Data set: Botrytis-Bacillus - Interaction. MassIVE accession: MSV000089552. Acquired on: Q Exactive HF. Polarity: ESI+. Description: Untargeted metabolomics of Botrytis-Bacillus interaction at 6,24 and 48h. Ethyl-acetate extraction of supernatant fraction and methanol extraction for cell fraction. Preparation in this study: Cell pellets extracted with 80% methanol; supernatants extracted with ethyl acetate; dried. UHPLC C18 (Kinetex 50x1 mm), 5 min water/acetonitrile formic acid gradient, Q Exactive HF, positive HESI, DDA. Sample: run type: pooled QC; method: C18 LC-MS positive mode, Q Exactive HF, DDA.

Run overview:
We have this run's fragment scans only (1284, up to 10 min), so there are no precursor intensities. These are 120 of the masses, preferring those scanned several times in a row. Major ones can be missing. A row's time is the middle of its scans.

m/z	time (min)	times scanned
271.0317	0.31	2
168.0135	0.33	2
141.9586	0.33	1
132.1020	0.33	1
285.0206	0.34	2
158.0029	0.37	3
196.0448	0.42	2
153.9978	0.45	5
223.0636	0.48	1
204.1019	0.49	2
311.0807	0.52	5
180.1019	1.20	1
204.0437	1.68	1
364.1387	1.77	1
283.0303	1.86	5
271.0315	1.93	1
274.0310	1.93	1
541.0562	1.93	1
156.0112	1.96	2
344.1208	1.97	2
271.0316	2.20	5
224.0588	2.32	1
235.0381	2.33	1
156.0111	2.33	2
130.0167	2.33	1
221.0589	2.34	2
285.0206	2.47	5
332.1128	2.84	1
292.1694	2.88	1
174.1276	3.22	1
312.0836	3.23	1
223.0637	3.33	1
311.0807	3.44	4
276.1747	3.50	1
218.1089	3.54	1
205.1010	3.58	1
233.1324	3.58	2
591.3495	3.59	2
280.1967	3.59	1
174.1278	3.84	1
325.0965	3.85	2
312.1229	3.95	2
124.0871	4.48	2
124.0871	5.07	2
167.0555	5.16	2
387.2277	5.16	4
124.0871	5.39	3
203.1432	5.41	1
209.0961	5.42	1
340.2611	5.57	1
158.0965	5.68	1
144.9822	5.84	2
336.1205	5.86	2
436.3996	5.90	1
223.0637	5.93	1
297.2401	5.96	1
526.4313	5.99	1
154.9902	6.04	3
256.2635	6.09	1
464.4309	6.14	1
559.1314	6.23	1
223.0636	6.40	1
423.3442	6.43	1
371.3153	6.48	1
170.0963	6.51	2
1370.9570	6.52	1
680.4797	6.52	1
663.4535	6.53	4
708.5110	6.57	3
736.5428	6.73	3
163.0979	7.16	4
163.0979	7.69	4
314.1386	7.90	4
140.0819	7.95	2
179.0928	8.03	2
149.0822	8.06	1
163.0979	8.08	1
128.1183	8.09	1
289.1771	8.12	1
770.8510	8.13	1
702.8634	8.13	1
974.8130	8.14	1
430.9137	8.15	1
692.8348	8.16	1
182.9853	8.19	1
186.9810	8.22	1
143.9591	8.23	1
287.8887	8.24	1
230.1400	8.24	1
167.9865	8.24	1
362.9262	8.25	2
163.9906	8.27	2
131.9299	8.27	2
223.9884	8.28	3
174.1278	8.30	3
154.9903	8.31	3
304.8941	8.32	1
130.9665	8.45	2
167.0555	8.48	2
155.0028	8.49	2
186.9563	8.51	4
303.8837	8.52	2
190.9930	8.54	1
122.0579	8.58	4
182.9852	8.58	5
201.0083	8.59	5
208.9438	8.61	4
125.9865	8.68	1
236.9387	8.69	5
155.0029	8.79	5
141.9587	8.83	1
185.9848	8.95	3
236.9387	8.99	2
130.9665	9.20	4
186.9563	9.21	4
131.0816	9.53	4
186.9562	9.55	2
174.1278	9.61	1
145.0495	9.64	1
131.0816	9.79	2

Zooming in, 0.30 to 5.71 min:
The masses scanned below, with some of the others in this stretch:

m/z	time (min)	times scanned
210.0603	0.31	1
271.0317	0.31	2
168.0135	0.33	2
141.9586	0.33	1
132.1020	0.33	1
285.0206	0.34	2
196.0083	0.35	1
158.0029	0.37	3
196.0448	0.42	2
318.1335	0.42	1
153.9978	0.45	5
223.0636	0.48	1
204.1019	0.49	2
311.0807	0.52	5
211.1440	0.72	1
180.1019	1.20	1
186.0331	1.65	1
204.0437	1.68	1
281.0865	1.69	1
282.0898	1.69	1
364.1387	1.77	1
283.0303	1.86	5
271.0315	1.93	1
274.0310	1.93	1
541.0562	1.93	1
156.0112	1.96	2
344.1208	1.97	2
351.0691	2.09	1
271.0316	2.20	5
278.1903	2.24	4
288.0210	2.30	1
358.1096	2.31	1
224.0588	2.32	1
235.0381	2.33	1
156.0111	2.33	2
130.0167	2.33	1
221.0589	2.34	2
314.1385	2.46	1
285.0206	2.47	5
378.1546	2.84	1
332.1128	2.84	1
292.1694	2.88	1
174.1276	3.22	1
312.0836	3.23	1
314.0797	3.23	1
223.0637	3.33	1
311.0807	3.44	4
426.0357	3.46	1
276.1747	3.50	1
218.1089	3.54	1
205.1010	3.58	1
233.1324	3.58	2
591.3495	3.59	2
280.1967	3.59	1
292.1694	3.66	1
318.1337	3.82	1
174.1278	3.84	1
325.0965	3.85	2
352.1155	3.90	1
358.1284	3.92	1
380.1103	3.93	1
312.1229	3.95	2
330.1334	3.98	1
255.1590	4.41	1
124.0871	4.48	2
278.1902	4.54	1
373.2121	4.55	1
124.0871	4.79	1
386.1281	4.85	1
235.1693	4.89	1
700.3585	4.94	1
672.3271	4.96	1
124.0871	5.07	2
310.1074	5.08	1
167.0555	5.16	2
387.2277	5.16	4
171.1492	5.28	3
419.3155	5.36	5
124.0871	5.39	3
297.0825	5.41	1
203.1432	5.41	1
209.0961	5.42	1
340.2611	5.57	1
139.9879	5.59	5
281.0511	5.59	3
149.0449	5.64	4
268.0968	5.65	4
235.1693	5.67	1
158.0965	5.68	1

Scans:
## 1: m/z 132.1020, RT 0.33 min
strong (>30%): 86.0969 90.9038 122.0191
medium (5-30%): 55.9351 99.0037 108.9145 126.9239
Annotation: Tentatively Leucine, CC(C)CC(N)C(=O)O or a related isomer (C6H13NO2, [M+H]+). Some main peaks are unassigned, so the spectrum may be mixed.

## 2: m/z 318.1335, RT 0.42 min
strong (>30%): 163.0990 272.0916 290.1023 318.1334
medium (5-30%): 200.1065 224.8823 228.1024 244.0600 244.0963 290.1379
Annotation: Ion C17H20NO5+, likely [M+H]+ of C17H19NO5; structure open.
Annotated peaks:
163.0990: C10H13NO+•
200.1065: C13H14NO+
228.1024: C14H14NO2+ loss of C3H6O3
244.0600: C13H10NO4+ loss of C4H10O
244.0963: C14H14NO3+ loss of C3H6O2
272.0916: C15H14NO4+ loss of C2H6O
290.1023: C15H16NO5+ loss of C2H4
318.1334: C17H20NO5+ precursor

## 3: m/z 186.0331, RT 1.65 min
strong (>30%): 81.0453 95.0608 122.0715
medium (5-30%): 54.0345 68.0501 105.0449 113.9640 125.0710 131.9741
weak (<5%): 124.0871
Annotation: Composition C6H8N3O2S+; not identified further.
Annotated peaks:
54.0345: C3H4N+
68.0501: C4H6N+
81.0453: C4H5N2+
95.0608: C5H7N2+ loss of CHNO2S
105.0449: C6H5N2+ loss of H3NO2S
113.9640: C3NO2S+ loss of C3H8N2
122.0715: C6H8N3+ loss of O2S

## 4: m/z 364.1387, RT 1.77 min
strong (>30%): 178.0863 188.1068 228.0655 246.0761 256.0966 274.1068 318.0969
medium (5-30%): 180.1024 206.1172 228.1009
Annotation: Ion C18H22NO7+, likely [M+H]+ of C18H21NO7; structure open.
Annotated peaks:
178.0863: C10H12NO2+
180.1024: C10H14NO2+
188.1068: C12H14NO+
206.1172: C12H16NO2+
228.0655: C13H10NO3+
246.0761: C13H12NO4+
256.0966: C15H14NO3+
274.1068: C15H16NO4+ loss of C3H6O3
318.0969: C16H16NO6+ loss of C2H6O

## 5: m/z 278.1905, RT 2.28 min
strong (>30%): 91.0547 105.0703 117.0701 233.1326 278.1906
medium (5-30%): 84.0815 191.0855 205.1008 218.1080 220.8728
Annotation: Composition C20H24N+; not identified further.
Annotated peaks:
84.0815: C5H10N+
91.0547: C7H7+
105.0703: C8H9+
117.0701: C9H9+
191.0855: C15H11+ loss of C5H13N
205.1008: C16H13+ loss of C4H11N
233.1326: C18H17+ loss of C2H7N
278.1906: C20H24N+ precursor

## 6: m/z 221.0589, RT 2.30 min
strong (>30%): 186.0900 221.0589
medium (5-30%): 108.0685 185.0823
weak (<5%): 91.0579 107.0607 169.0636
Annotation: Ion C10H10ClN4+, likely [M+H]+ of C10H9ClN4; structure open.
Structure candidates for C10H9ClN4 [M+H]+, most likely first:
4-N-(6-chloropyridazin-3-yl)benzene-1,4-diamine, Nc1ccc(Nc2ccc(Cl)nn2)cc1, p=0.29
4-N-(5-chloropyrimidin-2-yl)benzene-1,4-diamine, Nc1ccc(Nc2ncc(Cl)cn2)cc1, p=0.04
Nc1ccc(Nc2nccc(Cl)n2)cc1 (in silico), p=0.03
something else, p=0.64
Annotated peaks:
108.0685: C6H8N2+•
185.0823: C10H9N4+ loss of HCl
186.0900: C10H10N4+•
221.0589: C10H10ClN4+ precursor

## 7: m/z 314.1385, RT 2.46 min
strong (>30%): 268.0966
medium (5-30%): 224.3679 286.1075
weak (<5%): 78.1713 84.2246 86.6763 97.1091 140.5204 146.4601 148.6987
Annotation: Best structure, with high confidence: Coumarin 314, CCOC(=O)c1cc2cc3c4c(c2oc1=O)CCCN4CCC3 (C18H19NO4, [M+H]+).
Structure candidates for C18H19NO4 [M+H]+, most likely first:
Coumarin 314, CCOC(=O)c1cc2cc3c4c(c2oc1=O)CCCN4CCC3, p=0.94
something else, p=0.06
Annotated peaks:
268.0966: C16H14NO3+ loss of C2H6O
286.1075: C16H16NO4+ loss of C2H4

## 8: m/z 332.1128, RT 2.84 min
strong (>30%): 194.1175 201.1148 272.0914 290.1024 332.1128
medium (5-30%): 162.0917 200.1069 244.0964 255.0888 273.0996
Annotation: Ion formula probably C17H18NO6+.
Annotated peaks:
162.0917: C10H12NO+
200.1069: C13H14NO+
201.1148: C13H15NO+•
244.0964: C14H14NO3+ loss of C3H4O3
255.0888: C15H13NO3+•
272.0914: C15H14NO4+ loss of C2H4O2
273.0996: C15H15NO4+•
290.1024: C15H16NO5+ loss of C2H2O
332.1128: C17H18NO6+ precursor

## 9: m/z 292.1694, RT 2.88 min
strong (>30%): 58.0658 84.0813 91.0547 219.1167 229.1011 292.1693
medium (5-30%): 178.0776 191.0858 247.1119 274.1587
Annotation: Ion C20H22NO+, likely [M+H]+ of C20H21NO; structure open.
Structure candidates for C20H21NO [M+H]+, most likely first:
CN(C)CCC=C1c2ccccc2C2OC2c2ccccc21, p=0.24
CN(C)CCC=C1c2ccccc2CC(=O)c2ccccc21 (in silico), p=0.14
something else, p=0.62
Annotated peaks:
58.0658: C3H8N+
84.0813: C5H10N+
91.0547: C7H7+
178.0776: C14H10+•
191.0858: C15H11+
219.1167: C17H15+ loss of C3H7NO
229.1011: C18H13+
247.1119: C18H15O+ loss of C2H7N
274.1587: C20H20N+ loss of H2O
292.1693: C20H22NO+ precursor

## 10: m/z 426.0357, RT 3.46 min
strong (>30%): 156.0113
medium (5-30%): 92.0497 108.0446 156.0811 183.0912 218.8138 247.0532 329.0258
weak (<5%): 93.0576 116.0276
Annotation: Ion C15H16N5O4S3+, likely [M+H]+ of C15H15N5O4S3; structure open. Likely class: Benzene and substituted derivatives.
Structure candidates for C15H15N5O4S3 [M+H]+, most likely first:
Cc1nnc(NS(=O)(=O)c2ccc(NS(=O)(=O)c3ccc(N)cc3)cc2)s1 (in silico), p=0.22
something else, p=0.78
Annotated peaks:
92.0497: C6H6N+
108.0446: C6H6NO+
116.0276: C3H6N3S+
156.0113: C6H6NO2S+
156.0811: C11H10N+
247.0532: C12H11N2O2S+
329.0258: C10H11N5O4S2+•

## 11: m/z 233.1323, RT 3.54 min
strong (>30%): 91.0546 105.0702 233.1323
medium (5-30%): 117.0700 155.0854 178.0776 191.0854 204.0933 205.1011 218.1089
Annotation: Composition C18H17+; not identified further.
Annotated peaks:
91.0546: C7H7+
105.0702: C8H9+
117.0700: C9H9+
155.0854: C12H11+ loss of C6H6
178.0776: C14H10+•
191.0854: C15H11+ loss of C3H6
204.0933: C16H12+•
205.1011: C16H13+ loss of C2H4
218.1089: C17H14+•
233.1323: C18H17+ precursor

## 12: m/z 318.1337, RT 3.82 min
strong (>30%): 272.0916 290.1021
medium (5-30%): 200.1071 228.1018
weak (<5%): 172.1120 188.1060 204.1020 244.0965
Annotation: Ion C17H20NO5+, likely [M+H]+ of C17H19NO5; structure open.
Annotated peaks:
200.1071: C13H14NO+
228.1018: C14H14NO2+ loss of C3H6O3
244.0965: C14H14NO3+ loss of C3H6O2
272.0916: C15H14NO4+ loss of C2H6O
290.1021: C15H16NO5+ loss of C2H4

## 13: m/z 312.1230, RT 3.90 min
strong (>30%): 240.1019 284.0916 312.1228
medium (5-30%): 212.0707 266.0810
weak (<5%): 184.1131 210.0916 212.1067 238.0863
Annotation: Composition C18H18NO4+; not identified further.
Annotated peaks:
210.0916: C14H12NO+
212.0707: C13H10NO2+
238.0863: C15H12NO2+ loss of C3H6O2
240.1019: C15H14NO2+ loss of C3H4O2
266.0810: C16H12NO3+ loss of C2H6O
284.0916: C16H14NO4+ loss of C2H4
312.1228: C18H18NO4+ precursor

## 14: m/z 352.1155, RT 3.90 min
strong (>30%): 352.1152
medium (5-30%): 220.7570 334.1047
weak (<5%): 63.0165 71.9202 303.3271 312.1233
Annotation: Ion formula probably C18H19NNaO5+.
Annotated peaks:
312.1233: C18H18NO4+ loss of HNaO
334.1047: C18H17NNaO4+ loss of H2O
352.1152: C18H19NNaO5+ precursor

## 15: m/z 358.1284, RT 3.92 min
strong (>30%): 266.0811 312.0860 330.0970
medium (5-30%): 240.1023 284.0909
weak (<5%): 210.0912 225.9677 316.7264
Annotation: Ion C19H20NO6+, likely [M+H]+ of C19H19NO6; structure open.
Structure candidates for C19H19NO6 [M+H]+, most likely first:
CCOC(=O)c1cn2c(cc1=O)-c1cc3c(cc1CC2)OCC(O)CO3, p=0.10
something else, p=0.90
Annotated peaks:
210.0912: C14H12NO+
240.1023: C15H14NO2+
266.0811: C16H12NO3+ loss of C3H8O3
312.0860: C17H14NO5+ loss of C2H6O
330.0970: C17H16NO6+ loss of C2H4

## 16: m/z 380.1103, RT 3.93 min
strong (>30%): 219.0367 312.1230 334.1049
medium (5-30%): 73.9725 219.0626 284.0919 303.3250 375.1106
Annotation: Elutes with scan 15, and the two masses fit one molecule, C19H19NO6, as [M+H]+ there and [M+Na]+ here. So this ion is probably C19H19NNaO6+.
Annotated peaks:
219.0626: C10H12NaO4+
284.0919: C16H14NO4+ loss of C3H5NaO2
312.1230: C18H18NO4+ loss of CHNaO2
334.1049: C18H17NNaO4+ loss of CH2O2

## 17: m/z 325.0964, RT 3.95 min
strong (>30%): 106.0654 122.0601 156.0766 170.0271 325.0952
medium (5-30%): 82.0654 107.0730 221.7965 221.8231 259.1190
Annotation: Ion C13H17N4O4S+, likely [M+H]+ of C13H16N4O4S; structure open. Likely class: Benzene and substituted derivatives.
Structure candidates for C13H16N4O4S [M+H]+, most likely first:
CNc1ccc(S(=O)(=O)Nc2cc(OC)nc(OC)n2)cc1 (in silico), p=0.15
something else, p=0.85
Annotated peaks:
82.0654: C5H8N+
106.0654: C7H8N+
122.0601: C7H8NO+
156.0766: C6H10N3O2+
170.0271: C7H8NO2S+
259.1190: C13H15N4O2+ loss of H2O2S
325.0952: C13H17N4O4S+ precursor

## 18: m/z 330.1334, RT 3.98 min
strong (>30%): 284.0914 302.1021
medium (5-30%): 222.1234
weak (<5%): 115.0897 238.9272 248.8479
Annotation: Ion C18H20NO5+, likely [M+H]+ of C18H19NO5; structure open.
Structure candidates for C18H19NO5 [M+H]+, most likely first:
CCOC(=O)c1cn2c(cc1=O)-c1cc(C)c(O)cc1OCC2C, p=0.07
CCOC(=O)c1cc2cc3c4c(c2oc1=O)CCCN4CC(O)C3 (in silico), p=0.04
something else, p=0.89
Annotated peaks:
284.0914: C16H14NO4+ loss of C2H6O
302.1021: C16H16NO5+ loss of C2H4

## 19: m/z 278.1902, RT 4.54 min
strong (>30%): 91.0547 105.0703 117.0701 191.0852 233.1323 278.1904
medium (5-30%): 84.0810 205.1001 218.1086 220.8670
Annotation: Composition C20H24N+; not identified further. Likely class: Dibenzocycloheptenes.
Annotated peaks:
84.0810: C5H10N+
91.0547: C7H7+
105.0703: C8H9+
117.0701: C9H9+
191.0852: C15H11+ loss of C5H13N
218.1086: C17H14+•
233.1323: C18H17+ loss of C2H7N
278.1904: C20H24N+ precursor

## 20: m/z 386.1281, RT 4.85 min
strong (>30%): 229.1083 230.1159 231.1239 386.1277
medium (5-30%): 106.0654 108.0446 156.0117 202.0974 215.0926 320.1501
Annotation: Level 3: related to the [M+H]+ ion of Sulfapyrazole, Cc1cc(NS(=O)(=O)c2ccc(N)cc2)n(-c2ccccc2)n1, with +C2H3NO (+57.0215 Da). 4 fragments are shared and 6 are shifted. That gives C18H19N5O3S ([M+H]+). Treat the relationship as a lead only.
Annotated peaks:
106.0654: C7H8N+
108.0446: C6H6NO+
156.0117: C6H6NO2S+
202.0974: C11H12N3O+
215.0926: C11H11N4O+
229.1083: C12H13N4O+
230.1159: C12H14N4O+•
231.1239: C12H15N4O+
386.1277: C18H20N5O3S+ precursor

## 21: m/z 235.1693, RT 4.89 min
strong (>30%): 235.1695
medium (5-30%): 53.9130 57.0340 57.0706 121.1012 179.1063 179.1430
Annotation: Ion C15H23O2+, likely [M+H]+ of C15H22O2; structure open.
Annotated peaks:
57.0340: C3H5O+
57.0706: C4H9+
121.1012: C9H13+
179.1063: C11H15O2+ loss of C4H8
179.1430: C12H19O+ loss of C3H4O
235.1695: C15H23O2+ precursor

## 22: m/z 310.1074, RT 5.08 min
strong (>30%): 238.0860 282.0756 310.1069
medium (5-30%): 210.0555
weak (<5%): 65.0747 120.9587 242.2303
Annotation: Ion formula probably C18H16NO4+.
Annotated peaks:
210.0555: C13H8NO2+
238.0860: C15H12NO2+ loss of C3H4O2
282.0756: C16H12NO4+ loss of C2H4
310.1069: C18H16NO4+ precursor

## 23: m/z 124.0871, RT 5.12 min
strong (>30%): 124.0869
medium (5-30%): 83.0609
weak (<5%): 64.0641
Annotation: Composition C6H10N3+; not identified further. This scan alone may not settle the call.
Annotated peaks:
83.0609: C4H7N2+ loss of C2H3N
124.0869: C6H10N3+ precursor

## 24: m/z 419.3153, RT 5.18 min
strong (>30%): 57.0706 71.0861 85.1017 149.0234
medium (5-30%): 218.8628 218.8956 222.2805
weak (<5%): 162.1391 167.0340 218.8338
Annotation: Ion C26H43O4+, likely [M+H]+ of C26H42O4; structure open. Likely class: Benzene and substituted derivatives.
Annotated peaks:
57.0706: C4H9+
71.0861: C5H11+
85.1017: C6H13+
149.0234: C8H5O3+
167.0340: C8H7O4+

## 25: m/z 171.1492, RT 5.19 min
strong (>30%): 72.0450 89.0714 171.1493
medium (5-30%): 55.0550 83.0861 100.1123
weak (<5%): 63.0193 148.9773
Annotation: Ion C9H19N2O+, likely [M+H]+ of C9H18N2O; structure open.
Structure candidates for C9H18N2O [M+H]+, most likely first:
3-Cyclohexyl-1,1-dimethylurea, CN(C)C(=O)NC1CCCCC1, p=0.28
something else, p=0.72
Annotated peaks:
55.0550: C4H7+
72.0450: C3H6NO+ loss of C6H13N
83.0861: C6H11+ loss of C3H8N2O
89.0714: C3H9N2O+ loss of C6H10
100.1123: C6H14N+ loss of C3H5NO
171.1493: C9H19N2O+ precursor

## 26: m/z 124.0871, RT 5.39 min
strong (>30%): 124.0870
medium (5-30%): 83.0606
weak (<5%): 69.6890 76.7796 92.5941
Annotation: Composition C6H10N3+; not identified further. This scan alone may not settle the call.

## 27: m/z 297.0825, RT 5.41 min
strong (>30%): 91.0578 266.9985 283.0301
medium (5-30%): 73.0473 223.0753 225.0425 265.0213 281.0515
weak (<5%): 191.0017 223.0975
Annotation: Probably not a sample metabolite as such: iron adduct ion, FeC10H25O4S+.

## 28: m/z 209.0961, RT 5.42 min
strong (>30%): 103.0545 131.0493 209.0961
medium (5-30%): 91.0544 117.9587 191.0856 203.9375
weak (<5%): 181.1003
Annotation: Ion C15H13O+, likely [M+H]+ of C15H12O; structure open.
Structure candidates for C15H12O [M+H]+, most likely first:
Chalcone, O=C(C=Cc1ccccc1)c1ccccc1, p=0.17
3,3-diphenylprop-1-en-1-one, O=C=CC(c1ccccc1)c1ccccc1, p=0.08
something else, p=0.75
Annotated peaks:
91.0544: C7H7+
103.0545: C8H7+
131.0493: C9H7O+ loss of C6H6
191.0856: C15H11+ loss of H2O
209.0961: C15H13O+ precursor

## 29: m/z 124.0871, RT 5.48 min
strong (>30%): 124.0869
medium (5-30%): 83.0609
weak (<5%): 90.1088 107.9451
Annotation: Ion formula probably C6H10N3+.
Annotated peaks:
83.0609: C4H7N2+ loss of C2H3N
124.0869: C6H10N3+ precursor

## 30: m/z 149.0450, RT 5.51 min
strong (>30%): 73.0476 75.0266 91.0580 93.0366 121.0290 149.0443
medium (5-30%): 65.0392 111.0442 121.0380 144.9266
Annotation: By mass alone: 111.0442 C6H7O2+. No confident formula. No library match.

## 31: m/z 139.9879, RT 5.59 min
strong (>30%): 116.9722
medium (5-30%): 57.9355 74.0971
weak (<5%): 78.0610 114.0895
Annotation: Reads as inorganic or metal-containing ion.

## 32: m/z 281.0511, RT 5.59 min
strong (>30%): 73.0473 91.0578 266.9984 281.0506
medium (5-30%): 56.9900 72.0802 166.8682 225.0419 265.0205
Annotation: Reads as siloxane background ion.

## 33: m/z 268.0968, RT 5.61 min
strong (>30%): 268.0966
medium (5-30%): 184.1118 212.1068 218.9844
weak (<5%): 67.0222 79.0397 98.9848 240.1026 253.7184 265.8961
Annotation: Composition C16H14NO3+; not identified further. Likely class: Coumarins and derivatives.
Annotated peaks:
184.1118: C13H14N+ loss of C3O3
212.1068: C14H14NO+ loss of C2O2
240.1026: C15H14NO2+ loss of CO
268.0966: C16H14NO3+ precursor

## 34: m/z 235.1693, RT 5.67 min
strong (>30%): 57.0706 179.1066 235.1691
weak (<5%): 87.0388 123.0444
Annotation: [M+H]+ of C15H22O2, probably 3,5-Ditert-butyl-4-hydroxybenzaldehyde, CC(C)(C)c1cc(C=O)cc(C(C)(C)C)c1O.
Structure candidates for C15H22O2 [M+H]+, most likely first:
3,5-Ditert-butyl-4-hydroxybenzaldehyde, CC(C)(C)c1cc(C=O)cc(C(C)(C)C)c1O, p=0.88
3,5-Di-tert-butylsalicylaldehyde, CC(C)(C)c1cc(C=O)c(O)c(C(C)(C)C)c1, p=0.06
something else, p=0.06
Annotated peaks:
57.0706: C4H9+ (piece *C(C)(C)C)
123.0444: C7H7O2+
179.1066: C11H15O2+ (piece *c1cc(C=O)cc(C(C)(C)C)c1O)
235.1691: C15H23O2+ precursor

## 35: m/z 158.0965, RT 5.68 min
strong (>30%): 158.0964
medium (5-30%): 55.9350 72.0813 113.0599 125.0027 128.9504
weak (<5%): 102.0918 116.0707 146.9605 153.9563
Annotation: No confident formula. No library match.

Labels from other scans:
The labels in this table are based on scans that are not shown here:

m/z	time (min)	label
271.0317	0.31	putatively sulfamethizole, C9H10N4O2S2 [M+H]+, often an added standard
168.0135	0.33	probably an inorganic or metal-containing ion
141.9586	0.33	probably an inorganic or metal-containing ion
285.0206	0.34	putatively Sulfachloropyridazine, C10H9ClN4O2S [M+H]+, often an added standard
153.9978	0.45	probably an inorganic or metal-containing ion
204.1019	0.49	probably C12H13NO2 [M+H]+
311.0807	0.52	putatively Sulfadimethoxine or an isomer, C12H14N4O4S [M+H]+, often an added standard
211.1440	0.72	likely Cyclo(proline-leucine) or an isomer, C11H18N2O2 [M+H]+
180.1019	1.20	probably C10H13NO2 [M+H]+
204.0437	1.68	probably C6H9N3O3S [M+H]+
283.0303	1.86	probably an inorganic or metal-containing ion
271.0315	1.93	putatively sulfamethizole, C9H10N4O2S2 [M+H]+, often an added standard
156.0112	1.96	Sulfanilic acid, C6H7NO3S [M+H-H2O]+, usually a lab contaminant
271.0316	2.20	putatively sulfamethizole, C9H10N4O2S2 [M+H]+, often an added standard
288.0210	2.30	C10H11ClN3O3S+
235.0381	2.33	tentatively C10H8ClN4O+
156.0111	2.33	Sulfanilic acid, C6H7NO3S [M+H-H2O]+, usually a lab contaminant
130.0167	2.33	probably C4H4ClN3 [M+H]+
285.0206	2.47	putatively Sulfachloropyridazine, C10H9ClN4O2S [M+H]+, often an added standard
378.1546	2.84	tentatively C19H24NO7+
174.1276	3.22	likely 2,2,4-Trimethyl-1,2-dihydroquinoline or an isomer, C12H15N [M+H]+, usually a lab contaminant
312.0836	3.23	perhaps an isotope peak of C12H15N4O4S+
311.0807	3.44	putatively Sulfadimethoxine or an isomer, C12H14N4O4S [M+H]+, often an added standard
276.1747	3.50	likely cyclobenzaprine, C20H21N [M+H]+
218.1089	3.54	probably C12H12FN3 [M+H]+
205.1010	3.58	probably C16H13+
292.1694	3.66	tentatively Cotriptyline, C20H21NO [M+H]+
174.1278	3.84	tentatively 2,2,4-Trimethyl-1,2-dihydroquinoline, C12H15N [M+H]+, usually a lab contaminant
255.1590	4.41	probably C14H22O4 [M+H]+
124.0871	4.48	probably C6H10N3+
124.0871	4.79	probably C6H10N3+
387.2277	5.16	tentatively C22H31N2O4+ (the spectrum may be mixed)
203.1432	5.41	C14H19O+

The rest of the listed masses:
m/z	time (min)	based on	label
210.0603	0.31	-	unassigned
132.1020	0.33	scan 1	tentatively Leucine or an isomer, C6H13NO2 [M+H]+ (the spectrum may be mixed)
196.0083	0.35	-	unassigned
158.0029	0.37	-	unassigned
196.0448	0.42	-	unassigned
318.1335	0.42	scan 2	probably C17H19NO5 [M+H]+
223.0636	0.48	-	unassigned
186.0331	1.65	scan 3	C6H8N3O2S+
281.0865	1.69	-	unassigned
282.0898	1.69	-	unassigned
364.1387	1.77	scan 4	probably C18H21NO7 [M+H]+
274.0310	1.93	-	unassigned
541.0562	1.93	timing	probably [2M+H]+ of the molecule that gives 271.0315 (putatively sulfamethizole), often an added standard
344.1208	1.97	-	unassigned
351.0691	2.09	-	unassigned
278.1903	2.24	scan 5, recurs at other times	C20H24N+ (perhaps background, or a peak's tail)
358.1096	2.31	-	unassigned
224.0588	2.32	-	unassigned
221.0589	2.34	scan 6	probably C10H9ClN4 [M+H]+
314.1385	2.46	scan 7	Coumarin 314, C18H19NO4 [M+H]+, usually a lab contaminant
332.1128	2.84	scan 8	tentatively C17H18NO6+
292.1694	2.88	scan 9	probably C20H21NO [M+H]+
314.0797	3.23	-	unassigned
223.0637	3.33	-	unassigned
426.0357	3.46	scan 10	probably C15H15N5O4S3 [M+H]+
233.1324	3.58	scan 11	C18H17+
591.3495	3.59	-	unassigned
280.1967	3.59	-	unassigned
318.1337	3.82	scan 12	probably C17H19NO5 [M+H]+
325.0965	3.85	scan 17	probably C13H16N4O4S [M+H]+
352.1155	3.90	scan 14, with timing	probably [M+Na]+ of the molecule that gives 330.1334 (C18H19NO5)
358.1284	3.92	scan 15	probably C19H19NO6 [M+H]+
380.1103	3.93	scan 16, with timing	probably [M+Na]+ of the molecule that gives 358.1284 (C19H19NO6)
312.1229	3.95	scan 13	C18H18NO4+
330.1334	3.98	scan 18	probably C18H19NO5 [M+H]+
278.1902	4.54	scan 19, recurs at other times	C20H24N+ (perhaps background, or a peak's tail)
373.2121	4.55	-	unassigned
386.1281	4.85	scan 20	probably C18H19N5O3S [M+H]+
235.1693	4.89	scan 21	probably C15H22O2 [M+H]+
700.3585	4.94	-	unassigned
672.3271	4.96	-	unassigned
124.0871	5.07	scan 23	probably C6H10N3+
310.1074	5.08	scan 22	tentatively C18H16NO4+
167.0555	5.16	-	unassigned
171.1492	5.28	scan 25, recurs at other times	probably C9H18N2O [M+H]+ (perhaps background, or a peak's tail)
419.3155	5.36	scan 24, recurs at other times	probably C26H42O4 [M+H]+ (perhaps background, or a peak's tail)
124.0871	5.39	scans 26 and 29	probably C6H10N3+
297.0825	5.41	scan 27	probably an iron adduct ion
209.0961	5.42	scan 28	probably C15H12O [M+H]+
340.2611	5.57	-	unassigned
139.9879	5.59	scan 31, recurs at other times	probably an inorganic or metal-containing ion (perhaps background, or a peak's tail)
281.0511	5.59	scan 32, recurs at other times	probably a siloxane background ion (perhaps background, or a peak's tail)
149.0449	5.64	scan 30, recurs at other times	unassigned (perhaps background, or a peak's tail)
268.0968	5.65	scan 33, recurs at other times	C16H14NO3+ (perhaps background, or a peak's tail)
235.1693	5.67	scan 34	likely 3,5-Ditert-butyl-4-hydroxybenzaldehyde, C15H22O2 [M+H]+, usually a lab contaminant
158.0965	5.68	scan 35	unassigned

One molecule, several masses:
- At 1.93 min, 2 masses probably come from one molecule, putatively sulfamethizole (C9H10N4O2S2), often an added standard: 271.0315 [M+H]+ and 541.0562 [2M+H]+.
- At 3.92 min, 2 masses probably come from one molecule, C19H19NO6: 358.1284 [M+H]+ and 380.1103 [M+Na]+.
- At 3.98 min, 2 masses probably come from one molecule, C18H19NO5: 330.1334 [M+H]+ and 352.1155 [M+Na]+.